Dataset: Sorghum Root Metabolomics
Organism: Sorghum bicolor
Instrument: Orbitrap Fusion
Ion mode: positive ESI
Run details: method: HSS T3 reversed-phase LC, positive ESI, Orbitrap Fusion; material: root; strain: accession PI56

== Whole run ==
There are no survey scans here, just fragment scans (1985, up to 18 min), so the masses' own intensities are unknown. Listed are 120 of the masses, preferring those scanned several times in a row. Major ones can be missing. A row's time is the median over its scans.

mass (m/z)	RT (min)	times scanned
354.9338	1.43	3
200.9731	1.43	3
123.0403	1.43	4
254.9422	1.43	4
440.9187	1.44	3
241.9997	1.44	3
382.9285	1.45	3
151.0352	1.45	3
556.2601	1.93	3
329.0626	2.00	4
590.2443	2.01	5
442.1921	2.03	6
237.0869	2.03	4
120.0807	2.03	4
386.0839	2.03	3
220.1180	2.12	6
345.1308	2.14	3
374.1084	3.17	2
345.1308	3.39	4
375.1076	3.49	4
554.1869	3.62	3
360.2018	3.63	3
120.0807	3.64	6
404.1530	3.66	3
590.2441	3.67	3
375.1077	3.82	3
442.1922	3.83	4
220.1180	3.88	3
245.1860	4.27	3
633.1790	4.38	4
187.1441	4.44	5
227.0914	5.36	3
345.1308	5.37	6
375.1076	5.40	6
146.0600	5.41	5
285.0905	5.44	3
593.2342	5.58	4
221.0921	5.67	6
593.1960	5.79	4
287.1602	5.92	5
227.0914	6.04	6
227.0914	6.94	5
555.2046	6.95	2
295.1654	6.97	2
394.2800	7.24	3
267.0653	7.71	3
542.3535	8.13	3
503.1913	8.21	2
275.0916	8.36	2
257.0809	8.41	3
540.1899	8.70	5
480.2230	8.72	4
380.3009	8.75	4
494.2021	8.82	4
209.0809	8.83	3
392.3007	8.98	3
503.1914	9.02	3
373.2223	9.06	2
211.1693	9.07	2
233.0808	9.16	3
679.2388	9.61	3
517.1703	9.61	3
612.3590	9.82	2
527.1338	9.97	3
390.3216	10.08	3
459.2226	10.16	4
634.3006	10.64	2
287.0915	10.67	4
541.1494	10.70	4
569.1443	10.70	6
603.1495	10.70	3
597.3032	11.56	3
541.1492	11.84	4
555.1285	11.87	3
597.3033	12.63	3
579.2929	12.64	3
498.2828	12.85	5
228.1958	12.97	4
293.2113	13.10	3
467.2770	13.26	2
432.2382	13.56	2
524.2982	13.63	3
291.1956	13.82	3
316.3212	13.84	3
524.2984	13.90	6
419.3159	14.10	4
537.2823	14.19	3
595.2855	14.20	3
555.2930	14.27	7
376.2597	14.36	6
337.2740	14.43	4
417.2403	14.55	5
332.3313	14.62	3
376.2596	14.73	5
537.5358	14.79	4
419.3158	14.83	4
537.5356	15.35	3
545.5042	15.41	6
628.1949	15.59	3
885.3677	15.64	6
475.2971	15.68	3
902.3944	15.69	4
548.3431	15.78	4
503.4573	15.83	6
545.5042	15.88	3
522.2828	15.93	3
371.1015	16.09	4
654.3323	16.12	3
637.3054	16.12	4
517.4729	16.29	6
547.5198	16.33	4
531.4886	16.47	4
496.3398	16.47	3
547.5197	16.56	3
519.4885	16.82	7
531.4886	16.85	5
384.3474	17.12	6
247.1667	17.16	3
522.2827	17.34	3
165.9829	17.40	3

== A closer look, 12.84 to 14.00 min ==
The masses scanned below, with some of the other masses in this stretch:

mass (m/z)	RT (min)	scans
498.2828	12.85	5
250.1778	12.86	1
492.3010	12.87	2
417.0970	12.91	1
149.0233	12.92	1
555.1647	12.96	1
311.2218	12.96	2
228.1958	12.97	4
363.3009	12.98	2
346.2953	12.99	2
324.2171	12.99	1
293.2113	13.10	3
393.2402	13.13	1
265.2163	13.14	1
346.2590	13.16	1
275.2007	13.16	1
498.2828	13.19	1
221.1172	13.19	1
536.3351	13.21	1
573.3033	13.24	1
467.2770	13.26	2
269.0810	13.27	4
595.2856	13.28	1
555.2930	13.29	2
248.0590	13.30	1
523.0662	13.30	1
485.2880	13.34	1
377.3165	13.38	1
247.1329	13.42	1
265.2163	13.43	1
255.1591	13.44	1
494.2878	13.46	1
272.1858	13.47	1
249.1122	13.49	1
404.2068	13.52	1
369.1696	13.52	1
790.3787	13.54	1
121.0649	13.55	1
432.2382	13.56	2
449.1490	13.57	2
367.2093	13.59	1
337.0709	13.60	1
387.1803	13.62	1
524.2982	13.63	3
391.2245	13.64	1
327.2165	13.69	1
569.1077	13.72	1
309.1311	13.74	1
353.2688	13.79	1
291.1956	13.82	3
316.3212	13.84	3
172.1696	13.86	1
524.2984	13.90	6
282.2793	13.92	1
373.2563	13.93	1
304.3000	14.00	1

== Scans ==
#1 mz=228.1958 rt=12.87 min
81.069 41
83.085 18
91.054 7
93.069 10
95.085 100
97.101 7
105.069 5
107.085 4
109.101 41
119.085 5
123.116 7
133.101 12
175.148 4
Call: The ion is C13H26NO2+. Estimated probability 1.00.
Peaks:
- 81.069 = C6H9+ (C7H17NO2 lost)
- 83.085 = C6H11+ (C7H15NO2 lost)
- 91.054 = C7H7+
- 93.069 = C7H9+
- 95.085 = C7H11+ (C6H15NO2 lost)
- 97.101 = C7H13+ (C6H13NO2 lost)
- 105.069 = C8H9+
- 107.085 = C8H11+
- 109.101 = C8H13+ (C5H13NO2 lost)
- 119.085 = C9H11+
- 123.116 = C9H15+ (C4H11NO2 lost)
- 133.101 = C10H13+
- 175.148 = C13H19+ (2 H2O + NH3 lost)

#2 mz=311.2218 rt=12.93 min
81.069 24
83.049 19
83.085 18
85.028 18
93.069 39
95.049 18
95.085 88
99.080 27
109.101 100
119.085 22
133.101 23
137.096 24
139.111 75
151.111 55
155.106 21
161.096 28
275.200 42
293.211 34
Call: The ion is C18H31O4+. Estimated probability 1.00.
Peaks:
- 81.069 = C6H9+
- 83.049 = C5H7O+
- 83.085 = C6H11+
- 85.028 = C4H5O2+
- 93.069 = C7H9+
- 95.049 = C6H7O+
- 95.085 = C7H11+
- 99.080 = C6H11O+
- 109.101 = C8H13+
- 119.085 = C9H11+ (C9H20O4 lost)
- 133.101 = C10H13+ (C8H18O4 lost)
- 137.096 = C9H13O+ (C9H18O3 lost)
- 139.111 = C9H15O+ (C9H16O3 lost)
- 151.111 = C10H15O+ (C8H16O3 lost)
- 155.106 = C9H15O2+ (C9H16O2 lost)
- 161.096 = C11H13O+
- 275.200 = C18H27O2+ (2 H2O lost)
- 293.211 = C18H29O3+ (H2O lost)

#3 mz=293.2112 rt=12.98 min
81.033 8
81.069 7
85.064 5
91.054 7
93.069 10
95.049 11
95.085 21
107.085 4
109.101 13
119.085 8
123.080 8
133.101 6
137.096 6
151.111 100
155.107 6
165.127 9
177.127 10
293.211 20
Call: The ion is C18H29O3+. Estimated probability 1.00.
Peaks:
- 81.033 = C5H5O+
- 81.069 = C6H9+
- 85.064 = C5H9O+
- 91.054 = C7H7+
- 93.069 = C7H9+
- 95.049 = C6H7O+ (C12H22O2 lost)
- 95.085 = C7H11+ (C11H18O3 lost)
- 107.085 = C8H11+ (C10H18O3 lost)
- 109.101 = C8H13+ (C10H16O3 lost)
- 119.085 = C9H11+ (C9H18O3 lost)
- 123.080 = C8H11O+ (C10H18O2 lost)
- 133.101 = C10H13+ (C8H16O3 lost)
- 137.096 = C9H13O+ (C9H16O2 lost)
- 151.111 = C10H15O+ (C8H14O2 lost)
- 155.107 = C9H15O2+ (C9H14O lost)
- 165.127 = C11H17O+ (C7H12O2 lost)
- 177.127 = C12H17O+ (C6H12O2 lost)
- 293.211 = C18H29O3+ (precursor)

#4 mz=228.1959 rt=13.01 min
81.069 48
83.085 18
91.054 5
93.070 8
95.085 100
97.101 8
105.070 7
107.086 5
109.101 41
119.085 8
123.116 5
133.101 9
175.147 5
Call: The ion is C13H26NO2+. Estimated probability 1.00.
Peaks:
- 81.069 = C6H9+ (C7H17NO2 lost)
- 83.085 = C6H11+ (C7H15NO2 lost)
- 91.054 = C7H7+
- 93.070 = C7H9+
- 95.085 = C7H11+ (C6H15NO2 lost)
- 97.101 = C7H13+ (C6H13NO2 lost)
- 105.070 = C8H9+
- 107.086 = C8H11+
- 109.101 = C8H13+ (C5H13NO2 lost)
- 119.085 = C9H11+
- 123.116 = C9H15+ (C4H11NO2 lost)
- 133.101 = C10H13+
- 175.147 = C13H19+ (2 H2O + NH3 lost)

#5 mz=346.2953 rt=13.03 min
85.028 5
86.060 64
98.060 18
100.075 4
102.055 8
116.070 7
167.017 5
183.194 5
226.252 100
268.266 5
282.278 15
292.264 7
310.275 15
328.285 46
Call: Likely formula C19H39NO4 ([M+H]+, ion C19H40NO4+). Estimated probability 0.96.
Peaks:
- 85.028 = C4H5O2+
- 86.060 = C4H8NO+
- 98.060 = C5H8NO+
- 100.075 = C5H10NO+
- 102.055 = C4H8NO2+
- 116.070 = C5H10NO2+
- 226.252 = C15H32N+ (C4H8O4 lost)
- 282.278 = C18H36NO+ (CH2O2 + H2O lost)
Ranked candidates for C19H39NO4 [M+H]+:
- CCCCCCCCCCCCCC(O)C1NC(CO)C(O)C1O 0.41
- 2-(hydroxymethyl)-1-tridecylpiperidine-3,4,5-triol, CCCCCCCCCCCCCN1CC(O)C(O)C(O)C1CO 0.05
- batzellaside C, CCCCCCCCCCCC(O)CC1CC(O)C(O)C(CO)N1 0.04
- CCCCCCCCCCCCC(O)C1C(O)C(O)C(CO)N1C (in silico) 0.03
- not listed 0.47

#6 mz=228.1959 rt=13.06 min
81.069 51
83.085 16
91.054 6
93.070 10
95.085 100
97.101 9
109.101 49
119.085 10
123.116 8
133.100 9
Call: The ion is C13H26NO2+. Estimated probability 1.00.
Peaks:
- 81.069 = C6H9+ (C7H17NO2 lost)
- 83.085 = C6H11+ (C7H15NO2 lost)
- 91.054 = C7H7+
- 93.070 = C7H9+
- 95.085 = C7H11+ (C6H15NO2 lost)
- 97.101 = C7H13+ (C6H13NO2 lost)
- 109.101 = C8H13+ (C5H13NO2 lost)
- 119.085 = C9H11+
- 123.116 = C9H15+ (C4H11NO2 lost)
- 133.100 = C10H13+

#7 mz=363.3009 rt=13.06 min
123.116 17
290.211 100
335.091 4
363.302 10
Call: The ion is C22H39N2O2+. Estimated probability 0.98.
Peaks:
- 123.116 = C9H15+
- 290.211 = C18H28NO2+ (C4H11N lost)
- 363.302 = C22H39N2O2+ (precursor)

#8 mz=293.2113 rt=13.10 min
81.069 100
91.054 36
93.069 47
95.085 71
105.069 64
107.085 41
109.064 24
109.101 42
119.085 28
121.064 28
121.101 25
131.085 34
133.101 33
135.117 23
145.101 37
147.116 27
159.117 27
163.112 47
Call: Likely formula C18H28O3 ([M+H]+, ion C18H29O3+). Estimated probability 0.83.
Peaks:
- 81.069 = C6H9+
- 91.054 = C7H7+
- 93.069 = C7H9+
- 95.085 = C7H11+ (C11H18O3 lost)
- 105.069 = C8H9+ (C10H20O3 lost)
- 107.085 = C8H11+ (C10H18O3 lost)
- 109.064 = C7H9O+ (C11H20O2 lost)
- 109.101 = C8H13+ (C10H16O3 lost)
- 119.085 = C9H11+ (C9H18O3 lost)
- 121.064 = C8H9O+ (C10H20O2 lost)
- 121.101 = C9H13+ (C9H16O3 lost)
- 131.085 = C10H11+ (C8H18O3 lost)
- 133.101 = C10H13+ (C8H16O3 lost)
- 135.117 = C10H15+ (C8H14O3 lost)
- 145.101 = C11H13+ (C7H16O3 lost)
- 147.116 = C11H15+ (C7H14O3 lost)
- 159.117 = C12H15+ (C6H14O3 lost)
- 163.112 = C11H15O+ (C7H14O2 lost)

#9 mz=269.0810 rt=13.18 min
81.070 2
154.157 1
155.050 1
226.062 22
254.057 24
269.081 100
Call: Likely formula C16H12O4 ([M+H]+, ion C16H13O4+). Estimated probability 0.88.
Peaks:
- 226.062 = C14H10O3+•
- 254.057 = C15H10O4+•
- 269.081 = C16H13O4+ (precursor)
Ranked candidates for C16H12O4 [M+H]+:
- Trigraecum, COc1cc2c(=O)cc(-c3ccccc3)oc2cc1O 0.34
- Tectochrysin, COc1cc(O)c2c(=O)cc(-c3ccccc3)oc2c1 0.04
- not listed 0.62

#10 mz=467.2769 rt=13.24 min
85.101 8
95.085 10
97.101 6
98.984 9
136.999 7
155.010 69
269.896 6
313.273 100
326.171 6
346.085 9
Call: The ion is C22H44O8P+. Estimated probability 0.95.
Peaks:
- 85.101 = C6H13+
- 95.085 = C7H11+
- 97.101 = C7H13+
- 98.984 = H4O4P+
- 136.999 = C3H6O4P+
- 155.010 = C3H8O5P+
- 313.273 = C19H37O3+ (C3H7O5P lost)

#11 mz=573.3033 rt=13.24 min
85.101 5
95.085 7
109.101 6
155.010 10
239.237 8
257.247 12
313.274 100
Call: Probably LPI 16:0, C25H49O12P, as [M+H]+. Estimated probability 0.85.
Peaks:
- 85.101 = C6H13+
- 95.085 = C7H11+
- 109.101 = C8H13+
- 155.010 = C3H8O5P+
- 239.237 = C16H31O+
- 257.247 = C16H33O2+
- 313.274 = C19H37O3+

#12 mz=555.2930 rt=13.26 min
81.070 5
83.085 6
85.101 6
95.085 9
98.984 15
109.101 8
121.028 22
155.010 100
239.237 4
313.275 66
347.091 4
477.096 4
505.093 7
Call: Probably LPI 16:0, C25H49O12P, as [M+H-H2O]+. Estimated probability 0.79.
Peaks:
- 81.070 = C6H9+
- 83.085 = C6H11+
- 85.101 = C6H13+
- 95.085 = C7H11+
- 98.984 = H4O4P+
- 109.101 = C8H13+
- 121.028 = C7H5O2+
- 155.010 = C3H8O5P+

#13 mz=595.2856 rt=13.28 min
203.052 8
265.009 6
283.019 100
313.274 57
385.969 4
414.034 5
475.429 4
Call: Elutes with scan 11, and together they fit one molecule, C25H49O12P, as [M+H]+ there and [M+Na]+ here. Probably LPI 16:0, C25H49O12P, as [M+Na]+. Estimated probability 0.85.
Peaks:
- 203.052 = C6H12NaO6+
- 283.019 = C6H13NaO9P+
- 313.274 = C19H37O3+

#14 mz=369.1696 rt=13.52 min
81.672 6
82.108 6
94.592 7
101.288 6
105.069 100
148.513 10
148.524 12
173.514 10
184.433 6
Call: Tentative composition C22H25O5+. A better scan would help confirm this. Estimated probability 0.84.
Peaks:
- 105.069 = C8H9+

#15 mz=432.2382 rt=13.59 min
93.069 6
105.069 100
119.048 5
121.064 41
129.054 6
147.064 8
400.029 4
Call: Likely formula C24H30O6 ([M+NH4]+, ion C24H34NO6+). Estimated probability 0.98.
Peaks:
- 93.069 = C7H9+
- 105.069 = C8H9+
- 119.048 = C8H7O+
- 121.064 = C8H9O+
- 129.054 = C6H9O3+
- 147.064 = C6H11O4+

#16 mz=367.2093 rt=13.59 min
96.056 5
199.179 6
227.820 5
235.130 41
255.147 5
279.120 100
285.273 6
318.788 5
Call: Tentative composition C18H32NaO6+. A better scan would help confirm this. Estimated probability 0.88.
Peaks:
- 235.130 = C12H20NaO3+ (C6H12O3 lost)
- 279.120 = C13H20NaO5+ (C5H12O lost)

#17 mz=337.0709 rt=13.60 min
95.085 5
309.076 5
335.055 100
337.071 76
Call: Tentative composition C19H13O6+.

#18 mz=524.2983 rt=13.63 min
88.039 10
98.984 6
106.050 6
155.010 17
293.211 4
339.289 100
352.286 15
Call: The ion is C24H47NO9P+. Estimated probability 1.00. Likely class: Glycerophospholipids.
Peaks:
- 88.039 = C3H6NO2+
- 98.984 = H4O4P+
- 106.050 = C3H8NO3+
- 155.010 = C3H8O5P+
- 293.211 = C18H29O3+
- 339.289 = C21H39O3+ (C3H8NO6P lost)

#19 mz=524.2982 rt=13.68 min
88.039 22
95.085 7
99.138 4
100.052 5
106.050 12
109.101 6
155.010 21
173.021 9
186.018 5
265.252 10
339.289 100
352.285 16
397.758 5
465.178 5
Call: [M+H]+ of C24H46NO9P. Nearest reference: LPS 18:1; the fit is partial.
Peaks:
- 88.039 = C3H6NO2+
- 106.050 = C3H8NO3+
- 109.101 = C8H13+
- 155.010 = C3H8O5P+
- 173.021 = C3H10O6P+
- 265.252 = C18H33O+
- 339.289 = C21H39O3+ (C3H8NO6P lost)

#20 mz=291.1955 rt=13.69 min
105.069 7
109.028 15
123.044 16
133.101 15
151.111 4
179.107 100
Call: The ion is C18H27O3+. Estimated probability 1.00.
Peaks:
- 105.069 = C8H9+ (C10H18O3 lost)
- 109.028 = C6H5O2+ (C12H22O lost)
- 123.044 = C7H7O2+ (C11H20O lost)
- 133.101 = C10H13+ (C8H14O3 lost)
- 151.111 = C10H15O+ (C8H12O2 lost)
- 179.107 = C11H15O2+ (C7H12O lost)

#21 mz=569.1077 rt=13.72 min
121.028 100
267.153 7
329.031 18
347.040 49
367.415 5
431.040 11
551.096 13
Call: Tentative composition C31H21O11+. Estimated probability 0.77.
Peaks:
- 121.028 = C7H5O2+
- 551.096 = C31H19O10+ (H2O lost)
Ranked candidates for C31H20O11 [M+H]+:
- COc1cc(O)c2c(=O)cc(-c3cc(O)c(O)c(-c4c(O)cc(O)c5c(=O)cc(-c6ccc(O)cc6)oc45)c3)oc2c1 0.13
- not listed 0.87

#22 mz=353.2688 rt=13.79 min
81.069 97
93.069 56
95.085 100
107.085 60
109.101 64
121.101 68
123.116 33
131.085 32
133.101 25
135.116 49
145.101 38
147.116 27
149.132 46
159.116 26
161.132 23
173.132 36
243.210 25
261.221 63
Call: [M+H]+ of MG 18:3, C21H36O4. Estimated probability 0.92.
Peaks:
- 81.069 = C6H9+
- 93.069 = C7H9+
- 95.085 = C7H11+
- 107.085 = C8H11+
- 109.101 = C8H13+
- 121.101 = C9H13+
- 123.116 = C9H15+
- 131.085 = C10H11+
- 133.101 = C10H13+
- 135.116 = C10H15+
- 145.101 = C11H13+
- 147.116 = C11H15+
- 149.132 = C11H17+
- 159.116 = C12H15+
- 161.132 = C12H17+ (C9H20O4 lost)
- 173.132 = C13H17+
- 243.210 = C18H27+
- 261.221 = C18H29O+ (C3H8O3 lost)

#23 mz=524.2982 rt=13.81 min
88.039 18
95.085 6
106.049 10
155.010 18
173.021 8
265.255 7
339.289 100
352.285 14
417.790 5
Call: A weak lead: LPS 18:1, C24H46NO9P, [M+H]+. Estimated probability 0.64.
Peaks:
- 88.039 = C3H6NO2+
- 95.085 = C7H11+
- 106.049 = C3H8NO3+
- 155.010 = C3H8O5P+
- 173.021 = C3H10O6P+
- 339.289 = C21H39O3+ (C3H8NO6P lost)

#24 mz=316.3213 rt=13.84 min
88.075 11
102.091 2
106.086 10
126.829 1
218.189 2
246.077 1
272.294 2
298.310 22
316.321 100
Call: The ion is C19H42NO2+. Estimated probability 1.00.
Peaks:
- 272.294 = C17H38NO+ (C2H4O lost)
- 298.310 = C19H40NO+ (H2O lost)
- 316.321 = C19H42NO2+ (precursor)

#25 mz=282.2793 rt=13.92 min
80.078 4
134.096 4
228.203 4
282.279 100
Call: Tentative composition C18H36NO+.

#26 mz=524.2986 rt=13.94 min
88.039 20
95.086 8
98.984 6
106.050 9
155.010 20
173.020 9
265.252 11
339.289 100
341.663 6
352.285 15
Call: Level 3: C24H46NO9P | [M+H]+ | LPS 18:1 or isomer.
Peaks:
- 88.039 = C3H6NO2+
- 98.984 = H4O4P+
- 106.050 = C3H8NO3+
- 155.010 = C3H8O5P+
- 173.020 = C3H10O6P+
- 265.252 = C18H33O+
- 339.289 = C21H39O3+ (C3H8NO6P lost)

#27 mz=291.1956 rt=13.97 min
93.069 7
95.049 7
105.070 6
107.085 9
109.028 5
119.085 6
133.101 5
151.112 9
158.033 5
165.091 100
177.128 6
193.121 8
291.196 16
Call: The ion is C18H27O3+. Estimated probability 1.00.
Peaks:
- 93.069 = C7H9+ (C11H18O3 lost)
- 95.049 = C6H7O+ (C12H20O2 lost)
- 105.070 = C8H9+ (C10H18O3 lost)
- 107.085 = C8H11+ (C10H16O3 lost)
- 109.028 = C6H5O2+ (C12H22O lost)
- 119.085 = C9H11+ (C9H16O3 lost)
- 133.101 = C10H13+ (C8H14O3 lost)
- 151.112 = C10H15O+ (C8H12O2 lost)
- 165.091 = C10H13O2+ (C8H14O lost)
- 193.121 = C12H17O2+ (C6H10O lost)
- 291.196 = C18H27O3+ (precursor)

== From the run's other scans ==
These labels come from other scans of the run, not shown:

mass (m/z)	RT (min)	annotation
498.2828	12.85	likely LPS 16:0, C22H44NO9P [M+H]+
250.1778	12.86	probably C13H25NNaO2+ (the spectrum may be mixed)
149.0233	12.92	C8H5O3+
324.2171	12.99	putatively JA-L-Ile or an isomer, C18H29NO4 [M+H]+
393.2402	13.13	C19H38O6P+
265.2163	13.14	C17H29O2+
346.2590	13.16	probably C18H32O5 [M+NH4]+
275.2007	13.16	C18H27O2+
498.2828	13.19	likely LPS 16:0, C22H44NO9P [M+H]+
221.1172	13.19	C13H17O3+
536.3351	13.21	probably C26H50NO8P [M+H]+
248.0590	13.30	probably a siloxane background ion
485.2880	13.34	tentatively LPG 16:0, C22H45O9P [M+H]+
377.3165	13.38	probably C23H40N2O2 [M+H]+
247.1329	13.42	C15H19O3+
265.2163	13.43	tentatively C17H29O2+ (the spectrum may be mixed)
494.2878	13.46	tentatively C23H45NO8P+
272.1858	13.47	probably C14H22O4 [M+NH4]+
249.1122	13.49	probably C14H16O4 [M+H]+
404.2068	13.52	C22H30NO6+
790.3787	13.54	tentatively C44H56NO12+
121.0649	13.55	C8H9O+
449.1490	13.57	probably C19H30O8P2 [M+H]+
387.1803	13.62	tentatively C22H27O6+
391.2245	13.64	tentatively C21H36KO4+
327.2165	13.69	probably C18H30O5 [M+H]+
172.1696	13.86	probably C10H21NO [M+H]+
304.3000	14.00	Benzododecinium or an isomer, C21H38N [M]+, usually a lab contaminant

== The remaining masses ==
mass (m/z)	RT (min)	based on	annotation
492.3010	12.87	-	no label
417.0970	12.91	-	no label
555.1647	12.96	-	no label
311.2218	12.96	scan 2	C18H31O4+
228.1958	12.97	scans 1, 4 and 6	C13H26NO2+
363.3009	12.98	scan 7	C22H39N2O2+
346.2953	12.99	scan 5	probably C19H39NO4 [M+H]+
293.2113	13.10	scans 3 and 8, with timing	probably [M+H-2H2O]+ of the molecule that gives 346.2590 (C18H32O5)
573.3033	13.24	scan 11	likely LPI 16:0, C25H49O12P [M+H]+
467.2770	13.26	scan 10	C22H44O8P+
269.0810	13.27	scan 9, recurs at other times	probably C16H12O4 [M+H]+ (perhaps background, or a peak's tail)
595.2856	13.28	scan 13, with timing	probably [M+Na]+ of the molecule that gives 573.3033 (likely LPI 16:0)
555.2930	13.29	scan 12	likely LPI 16:0, C25H49O12P [M+H-H2O]+
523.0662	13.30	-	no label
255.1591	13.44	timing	probably [M+H]+ of the molecule that gives 272.1858 (C14H22O4)
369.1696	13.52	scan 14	tentatively C22H25O5+
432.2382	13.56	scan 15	probably C24H30O6 [M+NH4]+
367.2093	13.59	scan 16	tentatively C18H32NaO6+
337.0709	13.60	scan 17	tentatively C19H13O6+
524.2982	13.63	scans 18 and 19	tentatively LPS 18:1 or an isomer, C24H46NO9P [M+H]+
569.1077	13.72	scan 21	tentatively C31H21O11+
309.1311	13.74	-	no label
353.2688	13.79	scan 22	MG 18:3, C21H36O4 [M+H]+
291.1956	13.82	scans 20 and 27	C18H27O3+
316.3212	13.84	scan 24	C19H42NO2+
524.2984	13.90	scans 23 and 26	tentatively LPS 18:1, C24H46NO9P [M+H]+
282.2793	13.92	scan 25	tentatively C18H36NO+
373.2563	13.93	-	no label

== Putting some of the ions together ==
- At 13.16 min, 2 masses probably come from one molecule, C18H32O5: 346.2590 [M+NH4]+ and 293.2113 [M+H-2H2O]+.
- At 13.24 min, 2 masses probably come from one molecule, likely LPI 16:0 (C25H49O12P): 573.3033 [M+H]+ and 595.2856 [M+Na]+.
- At 13.47 min, 2 masses probably come from one molecule, C14H22O4: 272.1858 [M+NH4]+ and 255.1591 [M+H]+.